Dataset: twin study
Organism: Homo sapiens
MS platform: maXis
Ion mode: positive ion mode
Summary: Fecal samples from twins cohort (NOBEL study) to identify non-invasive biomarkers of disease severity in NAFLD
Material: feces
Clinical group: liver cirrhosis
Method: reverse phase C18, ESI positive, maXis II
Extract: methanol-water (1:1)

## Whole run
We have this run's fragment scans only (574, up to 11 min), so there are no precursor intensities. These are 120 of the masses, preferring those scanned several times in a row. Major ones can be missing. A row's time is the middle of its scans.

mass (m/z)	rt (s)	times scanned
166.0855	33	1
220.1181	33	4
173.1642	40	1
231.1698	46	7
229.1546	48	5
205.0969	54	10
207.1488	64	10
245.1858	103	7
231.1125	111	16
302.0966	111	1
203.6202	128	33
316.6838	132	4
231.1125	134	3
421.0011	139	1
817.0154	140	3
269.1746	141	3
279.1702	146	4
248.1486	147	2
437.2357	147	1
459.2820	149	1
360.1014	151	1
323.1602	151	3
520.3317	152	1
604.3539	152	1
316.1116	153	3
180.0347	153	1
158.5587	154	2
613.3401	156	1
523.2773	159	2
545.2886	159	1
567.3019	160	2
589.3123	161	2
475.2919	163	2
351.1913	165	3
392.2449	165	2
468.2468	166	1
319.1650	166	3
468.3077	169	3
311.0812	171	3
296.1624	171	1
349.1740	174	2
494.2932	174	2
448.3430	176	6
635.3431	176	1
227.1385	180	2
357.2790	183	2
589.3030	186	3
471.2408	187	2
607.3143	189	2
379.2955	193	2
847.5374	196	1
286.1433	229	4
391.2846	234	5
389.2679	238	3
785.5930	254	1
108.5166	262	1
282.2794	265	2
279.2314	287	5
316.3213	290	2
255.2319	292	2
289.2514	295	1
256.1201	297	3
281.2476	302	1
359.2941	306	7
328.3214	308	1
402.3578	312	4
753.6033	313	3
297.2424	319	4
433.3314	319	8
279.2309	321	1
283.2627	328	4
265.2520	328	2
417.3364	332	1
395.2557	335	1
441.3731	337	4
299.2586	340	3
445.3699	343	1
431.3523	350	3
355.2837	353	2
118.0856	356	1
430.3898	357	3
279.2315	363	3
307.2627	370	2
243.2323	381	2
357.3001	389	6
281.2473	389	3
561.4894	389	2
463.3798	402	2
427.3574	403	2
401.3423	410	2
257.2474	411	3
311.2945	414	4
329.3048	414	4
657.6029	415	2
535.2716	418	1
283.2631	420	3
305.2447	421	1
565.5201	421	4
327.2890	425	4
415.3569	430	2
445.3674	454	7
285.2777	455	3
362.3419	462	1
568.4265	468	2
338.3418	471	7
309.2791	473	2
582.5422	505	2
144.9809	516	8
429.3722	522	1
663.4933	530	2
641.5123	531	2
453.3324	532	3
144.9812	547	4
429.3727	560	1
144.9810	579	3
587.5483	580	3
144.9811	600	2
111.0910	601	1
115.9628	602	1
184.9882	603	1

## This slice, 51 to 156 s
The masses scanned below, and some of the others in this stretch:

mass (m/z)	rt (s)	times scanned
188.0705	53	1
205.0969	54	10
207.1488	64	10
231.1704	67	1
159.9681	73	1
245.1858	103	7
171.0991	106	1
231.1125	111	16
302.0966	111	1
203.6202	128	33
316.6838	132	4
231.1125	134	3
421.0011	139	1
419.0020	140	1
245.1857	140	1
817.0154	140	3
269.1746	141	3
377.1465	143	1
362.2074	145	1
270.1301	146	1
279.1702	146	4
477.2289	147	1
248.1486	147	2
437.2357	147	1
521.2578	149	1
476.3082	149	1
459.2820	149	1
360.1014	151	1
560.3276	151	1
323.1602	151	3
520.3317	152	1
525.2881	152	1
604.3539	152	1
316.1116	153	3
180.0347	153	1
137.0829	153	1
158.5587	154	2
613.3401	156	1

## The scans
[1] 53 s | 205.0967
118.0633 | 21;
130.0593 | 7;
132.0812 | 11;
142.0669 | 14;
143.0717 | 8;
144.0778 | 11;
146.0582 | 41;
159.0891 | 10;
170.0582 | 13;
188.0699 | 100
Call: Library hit: Tryptophan; C11H12N2O2; [M+H]+; NC(Cc1c[nH]c2ccccc12)C(=O)O.
Peaks:
170.0582: C11H8NO+
188.0699: C11H10NO2+

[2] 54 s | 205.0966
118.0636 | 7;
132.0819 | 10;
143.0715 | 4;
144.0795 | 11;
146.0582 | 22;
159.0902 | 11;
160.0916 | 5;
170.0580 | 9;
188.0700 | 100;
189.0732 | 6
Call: Tryptophan, C11H12N2O2, [M+H]+, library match (level 2). SMILES NC(Cc1c[nH]c2ccccc12)C(=O)O The spectrum does not separate it from O=C(O)CNCc1c[nH]c2ccccc12.
Peaks:
118.0636: C8H8N+
144.0795: C10H10N+
159.0902: C10H11N2+
188.0700: C11H10NO2+

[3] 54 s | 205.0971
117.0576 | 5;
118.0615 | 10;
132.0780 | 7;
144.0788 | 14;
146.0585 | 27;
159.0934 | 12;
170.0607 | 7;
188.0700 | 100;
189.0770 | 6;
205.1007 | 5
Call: [M+H]+, C11H12N2O2, NC(Cc1c[nH]c2ccccc12)C(=O)O, Tryptophan [level 2] The spectrum does not separate it from O=C(O)CNCc1c[nH]c2ccccc12. (Organoheterocyclic compounds / Indoles and derivatives).
Peaks:
146.0585: C9H8NO+
188.0700: C11H10NO2+

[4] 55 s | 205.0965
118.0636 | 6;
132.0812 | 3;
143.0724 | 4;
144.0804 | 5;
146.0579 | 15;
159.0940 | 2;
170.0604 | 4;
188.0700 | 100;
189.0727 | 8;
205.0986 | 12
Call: C11H12N2O2, seen as [M+H]+. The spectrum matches Tryptophan, [nH]1cc(CC(N)C(=O)O)c2ccccc12 (MSI level 2). Could also be O=C(O)CNCc1c[nH]c2ccccc12.
Peaks:
118.0636: C8H8N+
144.0804: C10H10N+
188.0700: C11H10NO2+
205.0986: C11H13N2O2+ precursor

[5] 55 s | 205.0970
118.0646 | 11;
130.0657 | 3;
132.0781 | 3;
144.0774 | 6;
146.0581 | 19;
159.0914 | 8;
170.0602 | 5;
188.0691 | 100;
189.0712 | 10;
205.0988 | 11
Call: [M+H]+, C11H12N2O2, O=C(O)C(N)Cc1c[nH]c2ccccc12, Tryptophan [level 2] The isomer O=C(O)CNCc1c[nH]c2ccccc12 fits about as well. Class: Organoheterocyclic compounds > Indoles and derivatives.
Peaks:
118.0646: C8H8N+
159.0914: C10H11N2+
170.0602: C11H8NO+
188.0691: C11H10NO2+

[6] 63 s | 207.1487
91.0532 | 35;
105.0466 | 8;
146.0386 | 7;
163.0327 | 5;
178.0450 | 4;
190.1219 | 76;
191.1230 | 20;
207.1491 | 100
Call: Likely formula C12H18N2O ([M+H]+, ion C12H19N2O+). Likely class: Benzene and substituted derivatives.
Possible structures for C12H18N2O [M+H]+ (probability):
N-(4-aminobutyl)-2-phenylacetamide, NCCCCNC(=O)Cc1ccccc1 (in silico): 0.23
none of these: 0.77
Peaks:
91.0532: C7H7+
190.1219: C12H16NO+
207.1491: C12H19N2O+ precursor

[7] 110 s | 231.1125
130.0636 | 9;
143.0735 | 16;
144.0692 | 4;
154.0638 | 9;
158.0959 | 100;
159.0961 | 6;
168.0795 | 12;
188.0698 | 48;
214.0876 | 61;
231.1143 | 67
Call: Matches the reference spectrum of Tetrahydroharman-3-carboxylic acid. Formula C13H14N2O2, ion [M+H]+, structure CC1NC(C(=O)O)Cc2c1[nH]c1ccccc21. (Alkaloids and derivatives > Harmala alkaloids).
Peaks:
130.0636: C9H8N+ indolylmethyl (quinolinium)
154.0638: C11H8N+
158.0959: C11H12N+
168.0795: C12H10N+
188.0698: C11H10NO2+
231.1143: C13H15N2O2+ precursor

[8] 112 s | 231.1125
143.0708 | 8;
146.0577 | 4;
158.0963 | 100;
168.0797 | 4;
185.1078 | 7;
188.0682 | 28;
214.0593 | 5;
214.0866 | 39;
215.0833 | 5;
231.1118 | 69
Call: [M+H]+, C13H14N2O2, CC1NC(C(=O)O)Cc2c1[nH]c1ccccc21, Tetrahydroharman-3-carboxylic acid [level 2].
Peaks:
158.0963: C11H12N+
168.0797: C12H10N+
214.0866: C13H12NO2+
231.1118: C13H15N2O2+ precursor

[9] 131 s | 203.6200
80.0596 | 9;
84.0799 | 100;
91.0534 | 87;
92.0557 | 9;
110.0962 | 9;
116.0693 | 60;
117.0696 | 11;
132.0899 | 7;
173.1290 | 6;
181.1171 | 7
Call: No confident match or formula.

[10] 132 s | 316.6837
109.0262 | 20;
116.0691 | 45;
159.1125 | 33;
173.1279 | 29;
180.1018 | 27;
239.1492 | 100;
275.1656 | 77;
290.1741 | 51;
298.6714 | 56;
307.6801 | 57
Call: Losses from the precursor: H2O to 298.6714. Fragments with one fitting formula: 116.0691 C5H10NO2+.

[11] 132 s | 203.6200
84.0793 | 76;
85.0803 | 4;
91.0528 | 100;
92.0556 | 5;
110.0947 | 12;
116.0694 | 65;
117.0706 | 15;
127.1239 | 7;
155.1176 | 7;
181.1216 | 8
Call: Not annotated.

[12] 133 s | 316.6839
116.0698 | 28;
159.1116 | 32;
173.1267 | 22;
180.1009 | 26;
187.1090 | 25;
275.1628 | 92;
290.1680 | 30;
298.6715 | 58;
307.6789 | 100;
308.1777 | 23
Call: Losses from the precursor: H2O to 298.6715. Fragments with one fitting formula: 116.0698 C5H10NO2+.

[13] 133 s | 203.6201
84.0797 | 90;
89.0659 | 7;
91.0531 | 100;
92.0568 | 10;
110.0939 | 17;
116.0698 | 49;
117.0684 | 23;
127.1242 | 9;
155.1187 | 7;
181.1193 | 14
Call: No annotation.

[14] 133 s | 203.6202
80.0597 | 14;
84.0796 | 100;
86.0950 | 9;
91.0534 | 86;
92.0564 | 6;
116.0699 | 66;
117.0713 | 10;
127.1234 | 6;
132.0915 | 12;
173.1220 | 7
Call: Not annotated.

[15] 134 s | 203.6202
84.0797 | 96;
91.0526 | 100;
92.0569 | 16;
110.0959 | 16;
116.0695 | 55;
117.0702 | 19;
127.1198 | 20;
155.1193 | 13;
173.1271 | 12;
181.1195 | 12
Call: No annotation.

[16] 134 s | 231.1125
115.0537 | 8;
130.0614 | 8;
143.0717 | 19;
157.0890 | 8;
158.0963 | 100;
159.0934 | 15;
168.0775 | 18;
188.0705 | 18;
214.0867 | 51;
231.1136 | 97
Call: Fragments with one fitting formula: 158.0963 C11H12N+, 115.0537 C9H7+.

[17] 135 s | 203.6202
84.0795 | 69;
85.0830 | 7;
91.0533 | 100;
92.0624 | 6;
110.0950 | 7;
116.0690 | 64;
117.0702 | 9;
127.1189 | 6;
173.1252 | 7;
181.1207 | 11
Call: Not annotated.

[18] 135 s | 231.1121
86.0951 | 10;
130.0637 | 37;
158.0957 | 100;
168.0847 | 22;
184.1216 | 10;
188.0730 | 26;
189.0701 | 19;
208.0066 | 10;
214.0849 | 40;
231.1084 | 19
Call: Likely Tetrahydroharman-3-carboxylic acid, CC1NC(C(=O)O)Cc2c1[nH]c1ccccc21 (C13H14N2O2, [M+H]+). Likely class: Harmala alkaloids. A better scan would help confirm this.
Possible structures for C13H14N2O2 [M+H]+ (probability):
Tetrahydroharman-3-carboxylic acid, CC1NC(C(=O)O)Cc2c1[nH]c1ccccc21: 0.77
none of these: 0.23
Peaks:
130.0637: C9H8N+ indolylmethyl (quinolinium)
158.0957: C11H12N+
214.0849: C13H12NO2+

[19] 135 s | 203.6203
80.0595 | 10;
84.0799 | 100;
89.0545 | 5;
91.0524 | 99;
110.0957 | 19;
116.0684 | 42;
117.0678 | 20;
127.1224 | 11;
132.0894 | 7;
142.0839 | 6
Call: No confident match or formula.

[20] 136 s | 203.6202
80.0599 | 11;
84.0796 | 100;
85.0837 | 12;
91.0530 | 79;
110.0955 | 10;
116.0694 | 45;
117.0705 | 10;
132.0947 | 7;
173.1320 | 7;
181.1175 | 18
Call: Unassigned.

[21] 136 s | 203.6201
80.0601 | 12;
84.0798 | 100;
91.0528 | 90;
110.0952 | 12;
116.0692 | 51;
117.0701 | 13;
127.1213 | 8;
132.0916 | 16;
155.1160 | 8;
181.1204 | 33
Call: No annotation.

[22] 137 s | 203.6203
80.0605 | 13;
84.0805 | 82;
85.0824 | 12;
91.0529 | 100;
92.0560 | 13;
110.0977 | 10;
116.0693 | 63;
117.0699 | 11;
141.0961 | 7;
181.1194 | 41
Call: Not annotated.

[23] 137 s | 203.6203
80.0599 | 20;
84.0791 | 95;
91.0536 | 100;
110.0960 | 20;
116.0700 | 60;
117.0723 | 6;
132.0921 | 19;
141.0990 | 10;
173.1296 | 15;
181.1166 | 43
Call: No annotation.

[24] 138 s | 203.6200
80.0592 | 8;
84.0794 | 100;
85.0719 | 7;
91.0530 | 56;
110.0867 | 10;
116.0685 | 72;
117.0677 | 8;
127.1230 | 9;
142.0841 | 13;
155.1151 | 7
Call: Not annotated.

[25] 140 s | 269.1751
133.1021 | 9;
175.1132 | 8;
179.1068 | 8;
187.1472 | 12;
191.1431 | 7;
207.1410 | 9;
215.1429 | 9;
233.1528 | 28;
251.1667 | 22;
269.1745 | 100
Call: The ion is C15H25O4+.

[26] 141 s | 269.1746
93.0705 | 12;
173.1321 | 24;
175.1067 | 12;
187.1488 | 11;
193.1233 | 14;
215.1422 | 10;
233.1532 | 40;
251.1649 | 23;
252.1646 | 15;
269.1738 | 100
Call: Losses from the precursor: 2 H2O to 233.1532, 3 H2O to 215.1422.

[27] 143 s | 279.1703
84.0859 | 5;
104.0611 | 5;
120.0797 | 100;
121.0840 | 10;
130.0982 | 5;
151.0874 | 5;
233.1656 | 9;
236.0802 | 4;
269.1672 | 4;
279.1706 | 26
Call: Likely formula C15H22N2O3 ([M+H]+, ion C15H23N2O3+). Likely class: Carboxylic acids and derivatives. A better scan would help confirm this.
Possible structures for C15H22N2O3 [M+H]+ (probability):
Phenylalanylisoleucine, CCC(C)C(NC(=O)C(N)Cc1ccccc1)C(=O)O: 0.13
H-Phe-Leu-OH, CC(C)CC(NC(=O)C(N)Cc1ccccc1)C(=O)O: 0.03
CC(C)(C)C(NC(=O)C(N)Cc1ccccc1)C(=O)O: 0.03
none of these: 0.81
Peaks:
120.0797: C8H10N+
279.1706: C15H23N2O3+ precursor

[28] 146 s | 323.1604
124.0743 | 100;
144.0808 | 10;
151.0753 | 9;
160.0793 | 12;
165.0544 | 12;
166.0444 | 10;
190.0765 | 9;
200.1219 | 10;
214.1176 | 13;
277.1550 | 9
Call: Tentative composition C16H23N2O5+.
Peaks:
124.0743: C7H10NO+
144.0808: C10H10N+
151.0753: C9H11O2+
165.0544: C9H9O3+
277.1550: C15H21N2O3+

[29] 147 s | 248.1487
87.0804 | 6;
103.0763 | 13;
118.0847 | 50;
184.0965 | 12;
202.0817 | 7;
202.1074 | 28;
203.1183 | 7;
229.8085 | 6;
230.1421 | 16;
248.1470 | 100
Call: Likely formula C11H21NO5 ([M+H]+, ion C11H22NO5+).
Possible structures for C11H21NO5 [M+H]+ (probability):
CCOC(=O)CCNC(=O)C(O)C(C)(C)CO: 0.15
2-[[(5R)-5,6-dihydroxyhexanoyl]amino]-3-methylbutanoic acid, CC(C)C(NC(=O)CCCC(O)CO)C(=O)O: 0.06
CCOC(=O)C(C)NC(=O)C(O)C(C)(C)CO: 0.04
none of these: 0.75
Peaks:
87.0804: C5H11O+
118.0847: C5H12NO2+
184.0965: C9H14NO3+
202.1074: C9H16NO4+
248.1470: C11H22NO5+ precursor

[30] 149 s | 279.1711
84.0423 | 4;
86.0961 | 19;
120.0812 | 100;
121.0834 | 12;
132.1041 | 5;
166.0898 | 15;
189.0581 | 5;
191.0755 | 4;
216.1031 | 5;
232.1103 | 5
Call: Likely formula C15H22N2O3 ([M+H]+, ion C15H23N2O3+). Likely class: Carboxylic acids and derivatives. A better scan would help confirm this.
Peaks:
86.0961: C5H12N+
120.0812: C8H10N+

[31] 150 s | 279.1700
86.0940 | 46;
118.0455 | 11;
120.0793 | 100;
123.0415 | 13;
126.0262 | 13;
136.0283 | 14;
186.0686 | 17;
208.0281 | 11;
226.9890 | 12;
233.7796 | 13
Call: Likely formula C15H22N2O3 ([M+H]+, ion C15H23N2O3+). Much of the strong signal is not assigned to this ion.

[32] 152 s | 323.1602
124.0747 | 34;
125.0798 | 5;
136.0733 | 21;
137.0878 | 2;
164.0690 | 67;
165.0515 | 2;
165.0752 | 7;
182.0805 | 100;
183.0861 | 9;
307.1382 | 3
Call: Tentative composition C16H23N2O5+.
Peaks:
124.0747: C7H10NO+
164.0690: C9H10NO2+
182.0805: C9H12NO3+

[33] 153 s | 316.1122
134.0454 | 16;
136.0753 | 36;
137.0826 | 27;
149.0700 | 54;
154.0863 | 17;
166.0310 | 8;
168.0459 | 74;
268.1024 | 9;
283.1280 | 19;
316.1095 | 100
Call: Tentative: Omeprazole 4-desmethylthioether (C16H17N3O2S, [M+H]+), c1(C)cnc(CSc2nc3cc(OC)ccc3[nH]2)c(C)c1O, or a close isomer.
Peaks:
136.0753: C8H10NO+
137.0826: C8H11NO+•
149.0700: C8H9N2O+
166.0310: C8H8NOS+
168.0459: C8H10NOS+
316.1095: C16H18N3O2S+ precursor

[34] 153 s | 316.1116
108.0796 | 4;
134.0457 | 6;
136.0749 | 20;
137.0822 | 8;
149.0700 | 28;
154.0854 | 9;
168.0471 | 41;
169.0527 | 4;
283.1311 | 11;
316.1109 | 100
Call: Formula C16H17N3O2S, ion [M+H]+. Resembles Omeprazole 4-desmethylthioether (COc1ccc2[nH]c(SCc3ncc(C)c(O)c3C)nc2c1) but not peak for peak; possibly an isomer. Compound class: Benzimidazoles.
Peaks:
108.0796: C7H10N+
136.0749: C8H10NO+
137.0822: C8H11NO+•
149.0700: C8H9N2O+
168.0471: C8H10NOS+
283.1311: C16H17N3O2+•
316.1109: C16H18N3O2S+ precursor

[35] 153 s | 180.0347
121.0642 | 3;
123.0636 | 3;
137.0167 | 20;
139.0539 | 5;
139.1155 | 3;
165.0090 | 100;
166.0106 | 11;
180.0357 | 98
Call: Not annotated.

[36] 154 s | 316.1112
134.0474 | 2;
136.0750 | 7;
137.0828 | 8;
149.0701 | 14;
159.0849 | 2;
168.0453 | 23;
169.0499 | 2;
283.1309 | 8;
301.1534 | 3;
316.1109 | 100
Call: Tentative composition C16H18N3O2S+. A better scan would help confirm this.
Peaks:
134.0474: C7H6N2O+•
136.0750: C8H10NO+
137.0828: C8H11NO+•
149.0701: C8H9N2O+
283.1309: C16H17N3O2+•
316.1109: C16H18N3O2S+ precursor

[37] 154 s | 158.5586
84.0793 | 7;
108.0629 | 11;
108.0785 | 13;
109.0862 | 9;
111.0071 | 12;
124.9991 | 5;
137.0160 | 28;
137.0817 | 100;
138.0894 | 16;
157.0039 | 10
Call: Unassigned.

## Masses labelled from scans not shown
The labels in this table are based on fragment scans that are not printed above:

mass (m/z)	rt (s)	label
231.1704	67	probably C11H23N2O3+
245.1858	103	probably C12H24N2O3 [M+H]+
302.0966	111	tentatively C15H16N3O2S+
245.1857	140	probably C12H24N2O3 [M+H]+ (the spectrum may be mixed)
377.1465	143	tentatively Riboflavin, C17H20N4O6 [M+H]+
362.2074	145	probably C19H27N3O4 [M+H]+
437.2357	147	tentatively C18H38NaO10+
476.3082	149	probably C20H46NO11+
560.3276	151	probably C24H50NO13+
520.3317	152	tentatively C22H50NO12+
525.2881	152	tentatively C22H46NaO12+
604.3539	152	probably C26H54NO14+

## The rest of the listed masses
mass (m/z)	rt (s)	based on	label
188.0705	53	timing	probably [M+H-NH3]+ of the molecule that gives 205.0969 (putatively Tryptophan)
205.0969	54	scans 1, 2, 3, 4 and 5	putatively Tryptophan, C11H12N2O2 [M+H]+
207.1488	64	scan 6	probably C12H18N2O [M+H]+
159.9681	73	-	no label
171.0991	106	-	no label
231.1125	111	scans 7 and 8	putatively Tetrahydroharman-3-carboxylic acid, C13H14N2O2 [M+H]+
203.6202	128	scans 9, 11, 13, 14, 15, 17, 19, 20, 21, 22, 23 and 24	no label
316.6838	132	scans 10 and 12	no label
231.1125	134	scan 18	likely Tetrahydroharman-3-carboxylic acid, C13H14N2O2 [M+H]+
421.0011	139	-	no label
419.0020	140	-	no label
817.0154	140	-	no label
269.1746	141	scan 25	probably C15H25O4+
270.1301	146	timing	probably [M+Na]+ of the molecule that gives 248.1486 (C11H21NO5)
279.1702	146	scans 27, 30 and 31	probably C15H22N2O3 [M+H]+
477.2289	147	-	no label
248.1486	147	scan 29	probably C11H21NO5 [M+H]+
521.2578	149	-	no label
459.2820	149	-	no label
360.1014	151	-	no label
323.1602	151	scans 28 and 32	tentatively C16H23N2O5+
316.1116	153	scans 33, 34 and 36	tentatively Omeprazole 4-desmethylthioether or an isomer, C16H17N3O2S [M+H]+
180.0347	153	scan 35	no label
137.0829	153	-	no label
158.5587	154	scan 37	no label
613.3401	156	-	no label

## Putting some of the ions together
- At 54 s, 2 masses probably come from one molecule, putatively Tryptophan (C11H12N2O2): 205.0969 [M+H]+ and 188.0705 [M+H-NH3]+.
- At 147 s, 2 masses probably come from one molecule, C11H21NO5: 248.1486 [M+H]+ and 270.1301 [M+Na]+.